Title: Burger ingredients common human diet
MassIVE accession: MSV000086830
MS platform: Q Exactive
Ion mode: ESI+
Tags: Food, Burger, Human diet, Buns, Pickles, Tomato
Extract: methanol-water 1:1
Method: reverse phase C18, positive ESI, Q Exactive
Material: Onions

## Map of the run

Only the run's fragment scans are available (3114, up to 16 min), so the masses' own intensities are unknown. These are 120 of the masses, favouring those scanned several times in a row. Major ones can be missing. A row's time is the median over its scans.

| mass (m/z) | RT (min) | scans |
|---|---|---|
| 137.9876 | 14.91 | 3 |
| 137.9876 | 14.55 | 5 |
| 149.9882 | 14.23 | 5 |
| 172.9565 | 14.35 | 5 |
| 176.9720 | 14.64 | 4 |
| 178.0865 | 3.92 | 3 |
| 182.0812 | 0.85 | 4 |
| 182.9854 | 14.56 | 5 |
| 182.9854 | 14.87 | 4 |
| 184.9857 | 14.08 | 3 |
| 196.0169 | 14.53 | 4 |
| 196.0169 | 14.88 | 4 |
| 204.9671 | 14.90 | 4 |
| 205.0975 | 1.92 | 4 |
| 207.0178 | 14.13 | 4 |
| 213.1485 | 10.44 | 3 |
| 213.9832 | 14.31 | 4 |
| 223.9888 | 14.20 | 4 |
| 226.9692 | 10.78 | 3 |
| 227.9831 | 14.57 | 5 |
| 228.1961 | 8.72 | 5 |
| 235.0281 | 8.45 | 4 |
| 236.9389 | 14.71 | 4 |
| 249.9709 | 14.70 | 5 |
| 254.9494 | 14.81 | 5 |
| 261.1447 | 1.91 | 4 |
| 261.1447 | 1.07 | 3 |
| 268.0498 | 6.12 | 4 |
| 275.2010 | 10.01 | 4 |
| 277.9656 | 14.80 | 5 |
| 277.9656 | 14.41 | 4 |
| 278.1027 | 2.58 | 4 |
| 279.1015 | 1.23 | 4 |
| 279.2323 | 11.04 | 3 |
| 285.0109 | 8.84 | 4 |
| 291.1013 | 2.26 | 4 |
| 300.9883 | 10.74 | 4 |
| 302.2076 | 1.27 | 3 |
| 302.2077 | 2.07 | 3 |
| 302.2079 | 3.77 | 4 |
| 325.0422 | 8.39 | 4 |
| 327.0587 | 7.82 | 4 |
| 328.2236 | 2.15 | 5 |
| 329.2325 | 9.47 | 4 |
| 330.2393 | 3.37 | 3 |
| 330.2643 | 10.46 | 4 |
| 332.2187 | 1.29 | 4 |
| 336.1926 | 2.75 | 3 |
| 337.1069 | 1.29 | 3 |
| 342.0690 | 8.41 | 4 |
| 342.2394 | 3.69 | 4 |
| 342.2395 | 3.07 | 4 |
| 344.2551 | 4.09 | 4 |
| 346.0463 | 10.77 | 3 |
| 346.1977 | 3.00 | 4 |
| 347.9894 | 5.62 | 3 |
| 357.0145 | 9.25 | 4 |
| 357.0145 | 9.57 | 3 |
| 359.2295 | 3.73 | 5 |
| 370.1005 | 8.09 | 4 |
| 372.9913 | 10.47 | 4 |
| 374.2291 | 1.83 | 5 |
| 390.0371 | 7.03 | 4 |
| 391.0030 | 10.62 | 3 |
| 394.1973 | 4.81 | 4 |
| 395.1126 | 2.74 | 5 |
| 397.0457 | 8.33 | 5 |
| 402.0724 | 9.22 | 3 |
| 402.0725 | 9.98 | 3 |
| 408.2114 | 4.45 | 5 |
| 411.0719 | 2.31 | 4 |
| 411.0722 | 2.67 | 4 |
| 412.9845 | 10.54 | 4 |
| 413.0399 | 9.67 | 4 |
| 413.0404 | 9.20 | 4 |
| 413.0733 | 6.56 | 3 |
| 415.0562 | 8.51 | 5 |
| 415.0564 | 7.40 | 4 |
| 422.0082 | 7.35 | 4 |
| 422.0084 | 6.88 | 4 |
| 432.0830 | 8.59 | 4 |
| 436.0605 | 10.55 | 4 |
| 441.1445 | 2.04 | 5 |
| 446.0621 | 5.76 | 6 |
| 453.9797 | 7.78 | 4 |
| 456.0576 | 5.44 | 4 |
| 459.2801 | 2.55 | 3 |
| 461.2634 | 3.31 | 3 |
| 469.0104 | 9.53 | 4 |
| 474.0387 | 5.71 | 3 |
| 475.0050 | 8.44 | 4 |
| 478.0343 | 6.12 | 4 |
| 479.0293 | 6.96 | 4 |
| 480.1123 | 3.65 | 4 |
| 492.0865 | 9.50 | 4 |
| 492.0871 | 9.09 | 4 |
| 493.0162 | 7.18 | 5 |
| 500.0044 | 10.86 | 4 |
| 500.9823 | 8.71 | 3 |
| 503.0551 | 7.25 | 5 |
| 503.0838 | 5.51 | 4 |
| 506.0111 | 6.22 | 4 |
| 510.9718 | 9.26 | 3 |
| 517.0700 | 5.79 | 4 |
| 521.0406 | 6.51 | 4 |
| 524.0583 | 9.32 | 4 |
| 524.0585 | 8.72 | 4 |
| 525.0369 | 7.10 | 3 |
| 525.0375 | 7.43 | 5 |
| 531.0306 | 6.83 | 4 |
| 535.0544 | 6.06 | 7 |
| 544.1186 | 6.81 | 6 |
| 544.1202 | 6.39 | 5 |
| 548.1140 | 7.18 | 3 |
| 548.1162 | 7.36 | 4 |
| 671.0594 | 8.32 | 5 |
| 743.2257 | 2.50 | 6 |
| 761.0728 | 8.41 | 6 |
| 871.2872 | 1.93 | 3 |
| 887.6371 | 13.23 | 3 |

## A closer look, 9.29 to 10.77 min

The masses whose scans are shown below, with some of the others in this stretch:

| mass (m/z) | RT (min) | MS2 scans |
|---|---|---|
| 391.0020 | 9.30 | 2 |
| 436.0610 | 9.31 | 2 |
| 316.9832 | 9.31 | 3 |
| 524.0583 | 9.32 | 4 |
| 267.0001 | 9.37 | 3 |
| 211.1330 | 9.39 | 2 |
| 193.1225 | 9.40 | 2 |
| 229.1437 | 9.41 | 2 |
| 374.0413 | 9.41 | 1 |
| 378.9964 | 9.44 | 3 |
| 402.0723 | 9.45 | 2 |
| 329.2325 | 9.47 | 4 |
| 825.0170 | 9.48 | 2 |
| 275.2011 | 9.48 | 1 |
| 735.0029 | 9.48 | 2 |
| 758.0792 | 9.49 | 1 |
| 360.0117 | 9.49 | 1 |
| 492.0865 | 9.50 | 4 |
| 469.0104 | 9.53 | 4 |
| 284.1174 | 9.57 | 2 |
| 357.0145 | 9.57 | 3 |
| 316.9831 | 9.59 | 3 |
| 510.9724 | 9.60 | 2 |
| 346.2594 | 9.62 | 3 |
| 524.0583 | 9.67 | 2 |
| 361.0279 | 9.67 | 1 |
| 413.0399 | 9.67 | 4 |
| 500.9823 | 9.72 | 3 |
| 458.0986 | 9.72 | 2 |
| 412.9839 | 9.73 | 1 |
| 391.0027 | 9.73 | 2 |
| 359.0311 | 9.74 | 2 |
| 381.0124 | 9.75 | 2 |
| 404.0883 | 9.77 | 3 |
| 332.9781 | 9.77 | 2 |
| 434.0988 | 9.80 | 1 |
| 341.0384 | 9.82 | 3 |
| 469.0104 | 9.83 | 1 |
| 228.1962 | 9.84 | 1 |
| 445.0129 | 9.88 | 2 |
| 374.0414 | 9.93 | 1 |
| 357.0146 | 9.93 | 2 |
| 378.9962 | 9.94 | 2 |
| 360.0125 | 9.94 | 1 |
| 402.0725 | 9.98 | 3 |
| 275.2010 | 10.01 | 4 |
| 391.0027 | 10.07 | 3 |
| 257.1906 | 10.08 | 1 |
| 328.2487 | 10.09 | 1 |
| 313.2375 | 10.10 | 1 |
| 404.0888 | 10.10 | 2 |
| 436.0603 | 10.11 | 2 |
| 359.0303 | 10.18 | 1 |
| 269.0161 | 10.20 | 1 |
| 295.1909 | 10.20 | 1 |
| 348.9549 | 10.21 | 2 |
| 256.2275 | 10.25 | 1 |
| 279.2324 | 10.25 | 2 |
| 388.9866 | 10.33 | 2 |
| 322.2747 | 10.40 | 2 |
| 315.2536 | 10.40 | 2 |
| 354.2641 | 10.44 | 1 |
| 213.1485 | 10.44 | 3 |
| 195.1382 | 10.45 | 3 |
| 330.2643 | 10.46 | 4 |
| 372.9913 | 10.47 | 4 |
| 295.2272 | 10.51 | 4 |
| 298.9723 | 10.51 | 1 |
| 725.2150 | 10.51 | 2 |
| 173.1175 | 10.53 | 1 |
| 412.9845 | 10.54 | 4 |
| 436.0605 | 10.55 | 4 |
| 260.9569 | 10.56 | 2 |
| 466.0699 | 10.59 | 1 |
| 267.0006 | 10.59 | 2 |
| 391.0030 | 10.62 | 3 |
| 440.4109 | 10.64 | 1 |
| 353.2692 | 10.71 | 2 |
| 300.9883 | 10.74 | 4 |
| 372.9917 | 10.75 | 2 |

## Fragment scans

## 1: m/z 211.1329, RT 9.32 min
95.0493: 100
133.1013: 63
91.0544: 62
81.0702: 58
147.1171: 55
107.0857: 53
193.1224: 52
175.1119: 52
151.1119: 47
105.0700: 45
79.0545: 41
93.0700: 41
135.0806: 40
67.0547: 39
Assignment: Ion formula C12H19O3+; adduct and structure open.
Peak assignments:
- 67.0547 = C5H7+
- 79.0545 = C6H7+
- 81.0702 = C6H9+
- 91.0544 = C7H7+
- 93.0700 = C7H9+
- 95.0493 = C6H7O+
- 105.0700 = C8H9+
- 107.0857 = C8H11+
- 133.1013 = C10H13+ (C2H6O3 lost)
- 135.0806 = C9H11O+ (C3H8O2 lost)
- 147.1171 = C11H15+ (CH2O2 + H2O lost)
- 151.1119 = C10H15O+ (C2H4O2 lost)
- 175.1119 = C12H15O+ (2 H2O lost)
- 193.1224 = C12H17O2+ (H2O lost)

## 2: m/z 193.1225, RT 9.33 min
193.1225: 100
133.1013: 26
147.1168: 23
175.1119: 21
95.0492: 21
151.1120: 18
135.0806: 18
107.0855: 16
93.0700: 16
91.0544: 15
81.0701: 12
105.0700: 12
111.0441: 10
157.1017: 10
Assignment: Ion formula C12H17O2+; adduct and structure open.
Peak assignments:
- 81.0701 = C6H9+
- 91.0544 = C7H7+
- 93.0700 = C7H9+
- 95.0492 = C6H7O+ (C6H10O lost)
- 105.0700 = C8H9+ (C4H8O2 lost)
- 107.0855 = C8H11+ (C4H6O2 lost)
- 111.0441 = C6H7O2+ (C6H10 lost)
- 133.1013 = C10H13+ (C2H4O2 lost)
- 135.0806 = C9H11O+ (C3H6O lost)
- 147.1168 = C11H15+ (CH2O2 lost)
- 151.1120 = C10H15O+ (C2H2O lost)
- 157.1017 = C12H13+ (2 H2O lost)
- 175.1119 = C12H15O+ (H2O lost)
- 193.1225 = C12H17O2+ precursor

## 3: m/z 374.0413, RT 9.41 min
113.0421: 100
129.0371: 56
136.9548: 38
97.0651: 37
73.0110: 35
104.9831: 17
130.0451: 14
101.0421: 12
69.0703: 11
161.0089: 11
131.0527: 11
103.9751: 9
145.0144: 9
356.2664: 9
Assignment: Low-mass fragments fit 97.0651 C6H9O+, 69.0703 C5H9+.

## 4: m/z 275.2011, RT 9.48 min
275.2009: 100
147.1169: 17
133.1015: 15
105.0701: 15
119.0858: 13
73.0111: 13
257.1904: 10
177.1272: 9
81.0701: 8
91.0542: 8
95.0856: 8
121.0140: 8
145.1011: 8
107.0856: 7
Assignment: Ion formula C18H27O2+; adduct and structure open.
Peak assignments:
- 81.0701 = C6H9+
- 91.0542 = C7H7+
- 95.0856 = C7H11+
- 105.0701 = C8H9+
- 107.0856 = C8H11+
- 119.0858 = C9H11+
- 133.1015 = C10H13+
- 145.1011 = C11H13+
- 147.1169 = C11H15+
- 177.1272 = C12H17O+ (C6H10O lost)
- 257.1904 = C18H25O+ (H2O lost)
- 275.2009 = C18H27O2+ precursor

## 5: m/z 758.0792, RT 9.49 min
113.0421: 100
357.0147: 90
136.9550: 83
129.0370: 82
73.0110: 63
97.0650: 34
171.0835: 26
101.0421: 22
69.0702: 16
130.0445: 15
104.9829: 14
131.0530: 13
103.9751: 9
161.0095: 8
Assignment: Low-mass fragments fit 97.0650 C6H9O+, 69.0702 C5H9+.

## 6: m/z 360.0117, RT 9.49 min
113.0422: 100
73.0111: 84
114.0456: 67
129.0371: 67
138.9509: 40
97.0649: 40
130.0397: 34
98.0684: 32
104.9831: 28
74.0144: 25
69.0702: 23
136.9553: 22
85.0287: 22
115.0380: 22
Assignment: Low-mass fragments fit 130.0397 C7H4N3+, 97.0649 C6H9O+, 85.0287 C4H5O2+, 69.0702 C5H9+.

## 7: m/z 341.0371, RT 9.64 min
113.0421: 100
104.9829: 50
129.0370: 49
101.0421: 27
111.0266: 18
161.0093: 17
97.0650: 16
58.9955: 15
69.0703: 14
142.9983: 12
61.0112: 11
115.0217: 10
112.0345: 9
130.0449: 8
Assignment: Low-mass fragments fit 142.9983 C5H3O5+, 97.0650 C6H9O+, 69.0703 C5H9+.

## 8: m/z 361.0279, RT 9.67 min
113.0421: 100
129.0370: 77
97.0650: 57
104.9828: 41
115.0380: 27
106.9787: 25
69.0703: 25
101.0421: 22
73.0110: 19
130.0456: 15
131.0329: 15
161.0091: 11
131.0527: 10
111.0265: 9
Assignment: Tentative formulas, best first: C11H13N4O6S2+, score 0.44. Low-mass fragments fit 97.0650 C6H9O+, 69.0703 C5H9+.

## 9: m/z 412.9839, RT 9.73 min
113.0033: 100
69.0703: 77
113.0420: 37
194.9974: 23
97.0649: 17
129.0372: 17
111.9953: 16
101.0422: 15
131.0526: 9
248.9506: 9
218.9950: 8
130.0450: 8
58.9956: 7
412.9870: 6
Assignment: Low-mass fragments fit 97.0649 C6H9O+, 69.0703 C5H9+.

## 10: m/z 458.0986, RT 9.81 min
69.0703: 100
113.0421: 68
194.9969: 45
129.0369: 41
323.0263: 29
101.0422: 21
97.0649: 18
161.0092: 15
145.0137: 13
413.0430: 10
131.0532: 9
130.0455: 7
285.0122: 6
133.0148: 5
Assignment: Low-mass fragments fit 145.0137 C5H5O5+, 97.0649 C6H9O+, 69.0703 C5H9+.

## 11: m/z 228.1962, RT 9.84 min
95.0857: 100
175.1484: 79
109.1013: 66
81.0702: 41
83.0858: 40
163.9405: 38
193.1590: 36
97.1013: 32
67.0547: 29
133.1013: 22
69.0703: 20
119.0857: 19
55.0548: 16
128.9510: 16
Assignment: Ion formula C13H26NO2+; adduct and structure open.
Peak assignments:
- 55.0548 = C4H7+
- 67.0547 = C5H7+
- 69.0703 = C5H9+
- 81.0702 = C6H9+
- 83.0858 = C6H11+
- 95.0857 = C7H11+
- 97.1013 = C7H13+
- 109.1013 = C8H13+
- 119.0857 = C9H11+
- 133.1013 = C10H13+
- 175.1484 = C13H19+ (2 H2O + NH3 lost)
- 193.1590 = C13H21O+ (H2O + NH3 lost)

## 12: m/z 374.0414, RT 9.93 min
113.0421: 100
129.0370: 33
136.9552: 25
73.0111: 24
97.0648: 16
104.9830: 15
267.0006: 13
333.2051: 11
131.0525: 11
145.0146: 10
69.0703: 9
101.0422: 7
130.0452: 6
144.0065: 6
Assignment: Low-mass fragments fit 97.0648 C6H9O+, 69.0703 C5H9+.

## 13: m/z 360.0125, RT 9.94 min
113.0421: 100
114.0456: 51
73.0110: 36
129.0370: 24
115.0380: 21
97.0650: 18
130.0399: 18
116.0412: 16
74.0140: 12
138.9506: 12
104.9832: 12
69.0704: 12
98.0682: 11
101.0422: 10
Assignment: Low-mass fragments fit 130.0399 C7H4N3+, 97.0650 C6H9O+, 69.0704 C5H9+.

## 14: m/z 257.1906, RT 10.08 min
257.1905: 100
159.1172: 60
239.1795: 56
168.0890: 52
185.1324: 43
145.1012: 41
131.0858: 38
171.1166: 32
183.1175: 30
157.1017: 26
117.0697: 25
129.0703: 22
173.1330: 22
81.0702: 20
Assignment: Tentative composition C18H25O+. A better scan would help confirm this.
Peak assignments:
- 81.0702 = C6H9+
- 117.0697 = C9H9+
- 129.0703 = C10H9+
- 131.0858 = C10H11+
- 145.1012 = C11H13+
- 157.1017 = C12H13+
- 159.1172 = C12H15+ (C6H10O lost)
- 171.1166 = C13H15+ (C5H10O lost)
- 173.1330 = C13H17+ (C5H8O lost)
- 183.1175 = C14H15+ (C4H10O lost)
- 185.1324 = C14H17+ (C4H8O lost)
- 239.1795 = C18H23+ (H2O lost)
- 257.1905 = C18H25O+ precursor

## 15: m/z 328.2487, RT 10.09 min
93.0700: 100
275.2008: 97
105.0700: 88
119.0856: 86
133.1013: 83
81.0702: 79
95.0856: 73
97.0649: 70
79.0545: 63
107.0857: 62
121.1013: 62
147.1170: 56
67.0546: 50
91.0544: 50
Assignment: Ion formula C18H34NO4+; adduct and structure open.
Peak assignments:
- 67.0546 = C5H7+
- 79.0545 = C6H7+
- 81.0702 = C6H9+
- 91.0544 = C7H7+
- 93.0700 = C7H9+
- 95.0856 = C7H11+
- 97.0649 = C6H9O+
- 105.0700 = C8H9+
- 107.0857 = C8H11+
- 119.0856 = C9H11+
- 121.1013 = C9H13+
- 133.1013 = C10H13+
- 147.1170 = C11H15+
- 275.2008 = C18H27O2+ (2 H2O + NH3 lost)

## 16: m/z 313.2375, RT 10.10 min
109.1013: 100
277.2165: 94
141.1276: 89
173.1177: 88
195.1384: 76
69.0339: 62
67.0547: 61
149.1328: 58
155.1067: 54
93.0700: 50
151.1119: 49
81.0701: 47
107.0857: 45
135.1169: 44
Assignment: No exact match. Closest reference: FA 18:3;O ([M+H]+ 295.2268), shifted by +18.0106 (+H2O). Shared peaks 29, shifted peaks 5. That gives C18H33O4+. Treat the relationship as a lead only.
Peak assignments:
- 67.0547 = C5H7+
- 81.0701 = C6H9+
- 93.0700 = C7H9+
- 107.0857 = C8H11+
- 109.1013 = C8H13+
- 135.1169 = C10H15+
- 141.1276 = C9H17O+
- 149.1328 = C11H17+
- 151.1119 = C10H15O+
- 155.1067 = C9H15O2+
- 277.2165 = C18H29O2+ (2 H2O lost)

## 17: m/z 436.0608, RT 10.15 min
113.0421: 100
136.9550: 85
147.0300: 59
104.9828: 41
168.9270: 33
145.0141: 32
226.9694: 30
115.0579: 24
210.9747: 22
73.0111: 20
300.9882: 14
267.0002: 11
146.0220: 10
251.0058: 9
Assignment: No confident match or formula.

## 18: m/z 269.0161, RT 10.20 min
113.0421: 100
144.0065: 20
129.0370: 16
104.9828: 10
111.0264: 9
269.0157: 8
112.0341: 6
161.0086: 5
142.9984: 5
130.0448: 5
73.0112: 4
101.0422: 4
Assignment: Tentative formulas, best first: C8H13O6S2+, score 0.22; C9H9N4O2S2+, score 0.17.

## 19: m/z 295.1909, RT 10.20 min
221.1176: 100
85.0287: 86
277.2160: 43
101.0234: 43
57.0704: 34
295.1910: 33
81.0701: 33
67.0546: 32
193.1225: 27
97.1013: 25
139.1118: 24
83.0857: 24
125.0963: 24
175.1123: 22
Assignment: Ion formula C17H27O4+; adduct and structure open.
Peak assignments:
- 57.0704 = C4H9+
- 67.0546 = C5H7+
- 81.0701 = C6H9+
- 83.0857 = C6H11+
- 85.0287 = C4H5O2+
- 97.1013 = C7H13+
- 101.0234 = C4H5O3+
- 125.0963 = C8H13O+
- 139.1118 = C9H15O+
- 175.1123 = C12H15O+
- 193.1225 = C12H17O2+
- 221.1176 = C13H17O3+ (C4H10O lost)
- 295.1910 = C17H27O4+ precursor

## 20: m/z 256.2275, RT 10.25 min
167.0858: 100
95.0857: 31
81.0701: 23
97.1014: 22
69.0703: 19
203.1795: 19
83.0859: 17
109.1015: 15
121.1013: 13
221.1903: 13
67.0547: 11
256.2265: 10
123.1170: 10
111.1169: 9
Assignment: Tentative composition C15H30NO2+. The call may need more than this one scan.
Peak assignments:
- 67.0547 = C5H7+
- 69.0703 = C5H9+
- 81.0701 = C6H9+
- 83.0859 = C6H11+
- 95.0857 = C7H11+
- 97.1014 = C7H13+
- 109.1015 = C8H13+
- 111.1169 = C8H15+
- 121.1013 = C9H13+
- 123.1170 = C9H15+
- 203.1795 = C15H23+ (2 H2O + NH3 lost)
- 221.1903 = C15H25O+ (H2O + NH3 lost)
- 256.2265 = C15H30NO2+ precursor

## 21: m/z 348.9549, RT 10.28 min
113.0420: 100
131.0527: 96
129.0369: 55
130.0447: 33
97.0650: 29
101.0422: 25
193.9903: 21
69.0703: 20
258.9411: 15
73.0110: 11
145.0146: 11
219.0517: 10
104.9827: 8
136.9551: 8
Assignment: Low-mass fragments fit 97.0650 C6H9O+, 69.0703 C5H9+.

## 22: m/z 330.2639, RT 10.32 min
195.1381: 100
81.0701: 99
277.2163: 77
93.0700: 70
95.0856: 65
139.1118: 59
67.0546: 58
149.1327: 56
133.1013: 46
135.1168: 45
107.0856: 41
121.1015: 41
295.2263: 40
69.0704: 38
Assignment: Likely formula C18H32O4 ([M+NH4]+, ion C18H36NO4+).
Peak assignments:
- 67.0546 = C5H7+
- 69.0704 = C5H9+
- 81.0701 = C6H9+
- 93.0700 = C7H9+
- 95.0856 = C7H11+
- 107.0856 = C8H11+
- 121.1015 = C9H13+
- 133.1013 = C10H13+
- 135.1168 = C10H15+
- 139.1118 = C9H15O+
- 149.1327 = C11H17+
- 277.2163 = C18H29O2+ (2 H2O + NH3 lost)
- 295.2263 = C18H31O3+ (H2O + NH3 lost)

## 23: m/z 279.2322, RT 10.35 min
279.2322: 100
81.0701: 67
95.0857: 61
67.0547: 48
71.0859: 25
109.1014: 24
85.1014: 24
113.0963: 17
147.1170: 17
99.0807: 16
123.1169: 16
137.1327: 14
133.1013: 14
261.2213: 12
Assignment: Ion formula C18H31O2+; adduct and structure open. Likely class: Fatty Acyls.
Peak assignments:
- 67.0547 = C5H7+
- 71.0859 = C5H11+
- 81.0701 = C6H9+
- 85.1014 = C6H13+
- 95.0857 = C7H11+
- 99.0807 = C6H11O+
- 109.1014 = C8H13+
- 113.0963 = C7H13O+
- 123.1169 = C9H15+
- 133.1013 = C10H13+
- 137.1327 = C10H17+
- 147.1170 = C11H15+
- 261.2213 = C18H29O+ (H2O lost)
- 279.2322 = C18H31O2+ precursor

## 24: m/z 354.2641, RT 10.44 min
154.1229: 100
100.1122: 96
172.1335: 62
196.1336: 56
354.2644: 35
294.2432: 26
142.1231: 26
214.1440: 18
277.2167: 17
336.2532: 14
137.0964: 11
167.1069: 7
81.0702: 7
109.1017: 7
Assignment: Ion formula C20H36NO4+; adduct and structure open.
Peak assignments:
- 81.0702 = C6H9+
- 100.1122 = C6H14N+
- 109.1017 = C8H13+
- 137.0964 = C9H13O+
- 142.1231 = C8H16NO+
- 154.1229 = C9H16NO+
- 167.1069 = C10H15O2+
- 172.1335 = C9H18NO2+
- 196.1336 = C11H18NO2+
- 214.1440 = C11H20NO3+
- 277.2167 = C18H29O2+ (C2H7NO2 lost)
- 294.2432 = C18H32NO2+ (C2H4O2 lost)
- 336.2532 = C20H34NO3+ (H2O lost)
- 354.2644 = C20H36NO4+ precursor

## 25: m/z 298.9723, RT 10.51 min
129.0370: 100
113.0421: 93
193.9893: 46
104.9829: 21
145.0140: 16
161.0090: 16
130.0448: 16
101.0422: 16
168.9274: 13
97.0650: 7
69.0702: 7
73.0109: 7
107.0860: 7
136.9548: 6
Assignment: Low-mass fragments fit 97.0650 C6H9O+, 69.0702 C5H9+.

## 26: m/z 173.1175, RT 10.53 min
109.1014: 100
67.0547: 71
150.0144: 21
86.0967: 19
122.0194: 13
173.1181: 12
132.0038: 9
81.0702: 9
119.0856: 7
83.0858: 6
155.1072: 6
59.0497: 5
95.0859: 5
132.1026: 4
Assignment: Formula only (level 4): ion C9H17O3+; adduct uncertain.
Peak assignments:
- 59.0497 = C3H7O+
- 67.0547 = C5H7+
- 81.0702 = C6H9+ (C3H8O3 lost)
- 83.0858 = C6H11+ (C3H6O3 lost)
- 95.0859 = C7H11+ (C2H6O3 lost)
- 109.1014 = C8H13+ (CH2O2 + H2O lost)
- 119.0856 = C9H11+ (3 H2O lost)
- 155.1072 = C9H15O2+ (H2O lost)
- 173.1181 = C9H17O3+ precursor

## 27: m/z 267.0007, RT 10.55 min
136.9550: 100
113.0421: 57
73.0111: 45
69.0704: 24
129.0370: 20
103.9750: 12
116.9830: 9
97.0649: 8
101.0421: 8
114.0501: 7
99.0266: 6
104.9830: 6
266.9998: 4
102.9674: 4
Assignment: Unknown.

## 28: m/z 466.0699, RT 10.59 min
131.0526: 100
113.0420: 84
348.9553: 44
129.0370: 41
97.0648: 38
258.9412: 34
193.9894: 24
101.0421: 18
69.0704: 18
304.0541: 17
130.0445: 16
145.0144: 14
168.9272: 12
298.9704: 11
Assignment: Low-mass fragments fit 97.0648 C6H9O+, 69.0704 C5H9+.

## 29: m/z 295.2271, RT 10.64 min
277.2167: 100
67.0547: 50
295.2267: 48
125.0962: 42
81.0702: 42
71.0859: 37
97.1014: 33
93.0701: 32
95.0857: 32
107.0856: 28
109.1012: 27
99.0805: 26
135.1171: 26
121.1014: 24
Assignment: Ion formula C18H31O3+; adduct and structure open.
Peak assignments:
- 67.0547 = C5H7+
- 71.0859 = C5H11+
- 81.0702 = C6H9+
- 93.0701 = C7H9+
- 95.0857 = C7H11+
- 97.1014 = C7H13+
- 99.0805 = C6H11O+
- 107.0856 = C8H11+
- 109.1012 = C8H13+
- 121.1014 = C9H13+
- 125.0962 = C8H13O+
- 135.1171 = C10H15+
- 277.2167 = C18H29O2+ (H2O lost)
- 295.2267 = C18H31O3+ precursor

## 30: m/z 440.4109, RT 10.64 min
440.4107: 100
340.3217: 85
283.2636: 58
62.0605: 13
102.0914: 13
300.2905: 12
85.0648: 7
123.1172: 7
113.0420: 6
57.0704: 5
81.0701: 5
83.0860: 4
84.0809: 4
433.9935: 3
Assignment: Likely formula C27H53NO3 ([M+H]+, ion C27H54NO3+). Likely class: Fatty Acyls.
Peak assignments:
- 57.0704 = C4H9+
- 62.0605 = C2H8NO+
- 81.0701 = C6H9+
- 83.0860 = C6H11+
- 84.0809 = C5H10N+
- 85.0648 = C5H9O+
- 102.0914 = C5H12NO+
- 123.1172 = C9H15+
- 283.2636 = C18H35O2+
- 300.2905 = C18H38NO2+
- 340.3217 = C21H42NO2+
- 440.4107 = C27H54NO3+ precursor
Ranked candidates for C27H53NO3 [M+H]+:
- CCCCCCCCCCCCCCCC(=O)OCCN1C(C)(C)CC(O)CC1(C)C (in silico): 20%
- not listed: 80%

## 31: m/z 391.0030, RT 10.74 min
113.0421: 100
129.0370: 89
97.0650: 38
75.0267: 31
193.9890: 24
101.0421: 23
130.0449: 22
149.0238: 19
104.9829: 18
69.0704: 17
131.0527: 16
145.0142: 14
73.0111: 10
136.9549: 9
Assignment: Tentative formulas, best first: C14H12N2NaO6S2+, score 0.19. Low-mass fragments fit 97.0650 C6H9O+, 69.0704 C5H9+.

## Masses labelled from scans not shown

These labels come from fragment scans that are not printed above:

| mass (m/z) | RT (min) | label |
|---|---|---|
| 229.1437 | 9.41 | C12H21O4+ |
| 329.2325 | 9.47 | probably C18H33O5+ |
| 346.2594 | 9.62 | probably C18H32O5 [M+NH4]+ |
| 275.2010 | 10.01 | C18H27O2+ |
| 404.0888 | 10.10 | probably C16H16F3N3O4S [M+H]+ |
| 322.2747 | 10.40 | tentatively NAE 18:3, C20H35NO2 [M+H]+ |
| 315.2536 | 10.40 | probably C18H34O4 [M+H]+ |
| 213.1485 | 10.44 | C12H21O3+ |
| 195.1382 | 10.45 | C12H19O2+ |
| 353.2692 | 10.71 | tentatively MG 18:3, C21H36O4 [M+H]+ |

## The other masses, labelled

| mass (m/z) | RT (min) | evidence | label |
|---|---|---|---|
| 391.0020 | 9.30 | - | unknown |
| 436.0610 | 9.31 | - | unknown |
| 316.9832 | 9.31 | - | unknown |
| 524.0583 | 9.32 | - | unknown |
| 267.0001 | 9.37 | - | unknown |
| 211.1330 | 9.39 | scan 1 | C12H19O3+ |
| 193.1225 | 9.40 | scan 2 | C12H17O2+ |
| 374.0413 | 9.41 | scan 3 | unknown |
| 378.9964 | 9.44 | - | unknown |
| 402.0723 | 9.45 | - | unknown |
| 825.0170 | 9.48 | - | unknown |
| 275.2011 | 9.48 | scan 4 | C18H27O2+ |
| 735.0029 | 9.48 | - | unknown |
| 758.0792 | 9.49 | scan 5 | unknown |
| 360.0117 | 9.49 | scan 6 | unknown |
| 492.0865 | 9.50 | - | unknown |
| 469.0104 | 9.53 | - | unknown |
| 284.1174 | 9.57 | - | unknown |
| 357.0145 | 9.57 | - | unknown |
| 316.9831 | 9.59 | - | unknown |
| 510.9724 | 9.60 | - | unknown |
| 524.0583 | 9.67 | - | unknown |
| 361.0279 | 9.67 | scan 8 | unknown |
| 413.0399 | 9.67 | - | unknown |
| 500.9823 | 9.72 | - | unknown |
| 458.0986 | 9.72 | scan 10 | unknown |
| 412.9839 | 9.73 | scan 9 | unknown |
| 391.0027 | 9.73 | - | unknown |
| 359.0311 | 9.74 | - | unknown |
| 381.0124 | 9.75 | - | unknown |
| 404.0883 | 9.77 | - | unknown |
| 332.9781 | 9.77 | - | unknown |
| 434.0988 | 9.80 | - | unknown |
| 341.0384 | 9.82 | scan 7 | unknown |
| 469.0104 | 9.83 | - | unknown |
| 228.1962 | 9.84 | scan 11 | C13H26NO2+ |
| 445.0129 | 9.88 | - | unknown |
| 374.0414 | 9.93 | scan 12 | unknown |
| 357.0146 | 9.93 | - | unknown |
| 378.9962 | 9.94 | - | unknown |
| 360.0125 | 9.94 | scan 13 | unknown |
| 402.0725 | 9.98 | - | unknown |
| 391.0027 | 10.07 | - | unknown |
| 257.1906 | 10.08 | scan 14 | tentatively C18H25O+ |
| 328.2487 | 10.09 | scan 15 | C18H34NO4+ |
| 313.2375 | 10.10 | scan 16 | C18H33O4+ |
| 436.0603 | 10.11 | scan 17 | unknown |
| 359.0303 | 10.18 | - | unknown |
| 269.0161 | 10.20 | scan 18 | unknown |
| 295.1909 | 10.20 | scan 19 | C17H27O4+ |
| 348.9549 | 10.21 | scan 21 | unknown |
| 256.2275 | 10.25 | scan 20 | tentatively C15H30NO2+ |
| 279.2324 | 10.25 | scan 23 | C18H31O2+ |
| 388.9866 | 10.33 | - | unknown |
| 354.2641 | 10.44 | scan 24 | C20H36NO4+ |
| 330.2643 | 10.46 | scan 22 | probably C18H32O4 [M+NH4]+ |
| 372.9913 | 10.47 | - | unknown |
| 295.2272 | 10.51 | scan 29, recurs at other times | C18H31O3+ (perhaps background, or a peak's tail) |
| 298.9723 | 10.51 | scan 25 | unknown |
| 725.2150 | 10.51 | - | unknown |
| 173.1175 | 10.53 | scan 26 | C9H17O3+ |
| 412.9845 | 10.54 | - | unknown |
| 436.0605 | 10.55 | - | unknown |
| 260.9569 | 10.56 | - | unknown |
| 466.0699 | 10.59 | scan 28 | unknown |
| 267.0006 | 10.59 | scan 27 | unknown |
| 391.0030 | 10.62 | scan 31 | unknown |
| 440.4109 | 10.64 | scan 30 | probably C27H53NO3 [M+H]+ |
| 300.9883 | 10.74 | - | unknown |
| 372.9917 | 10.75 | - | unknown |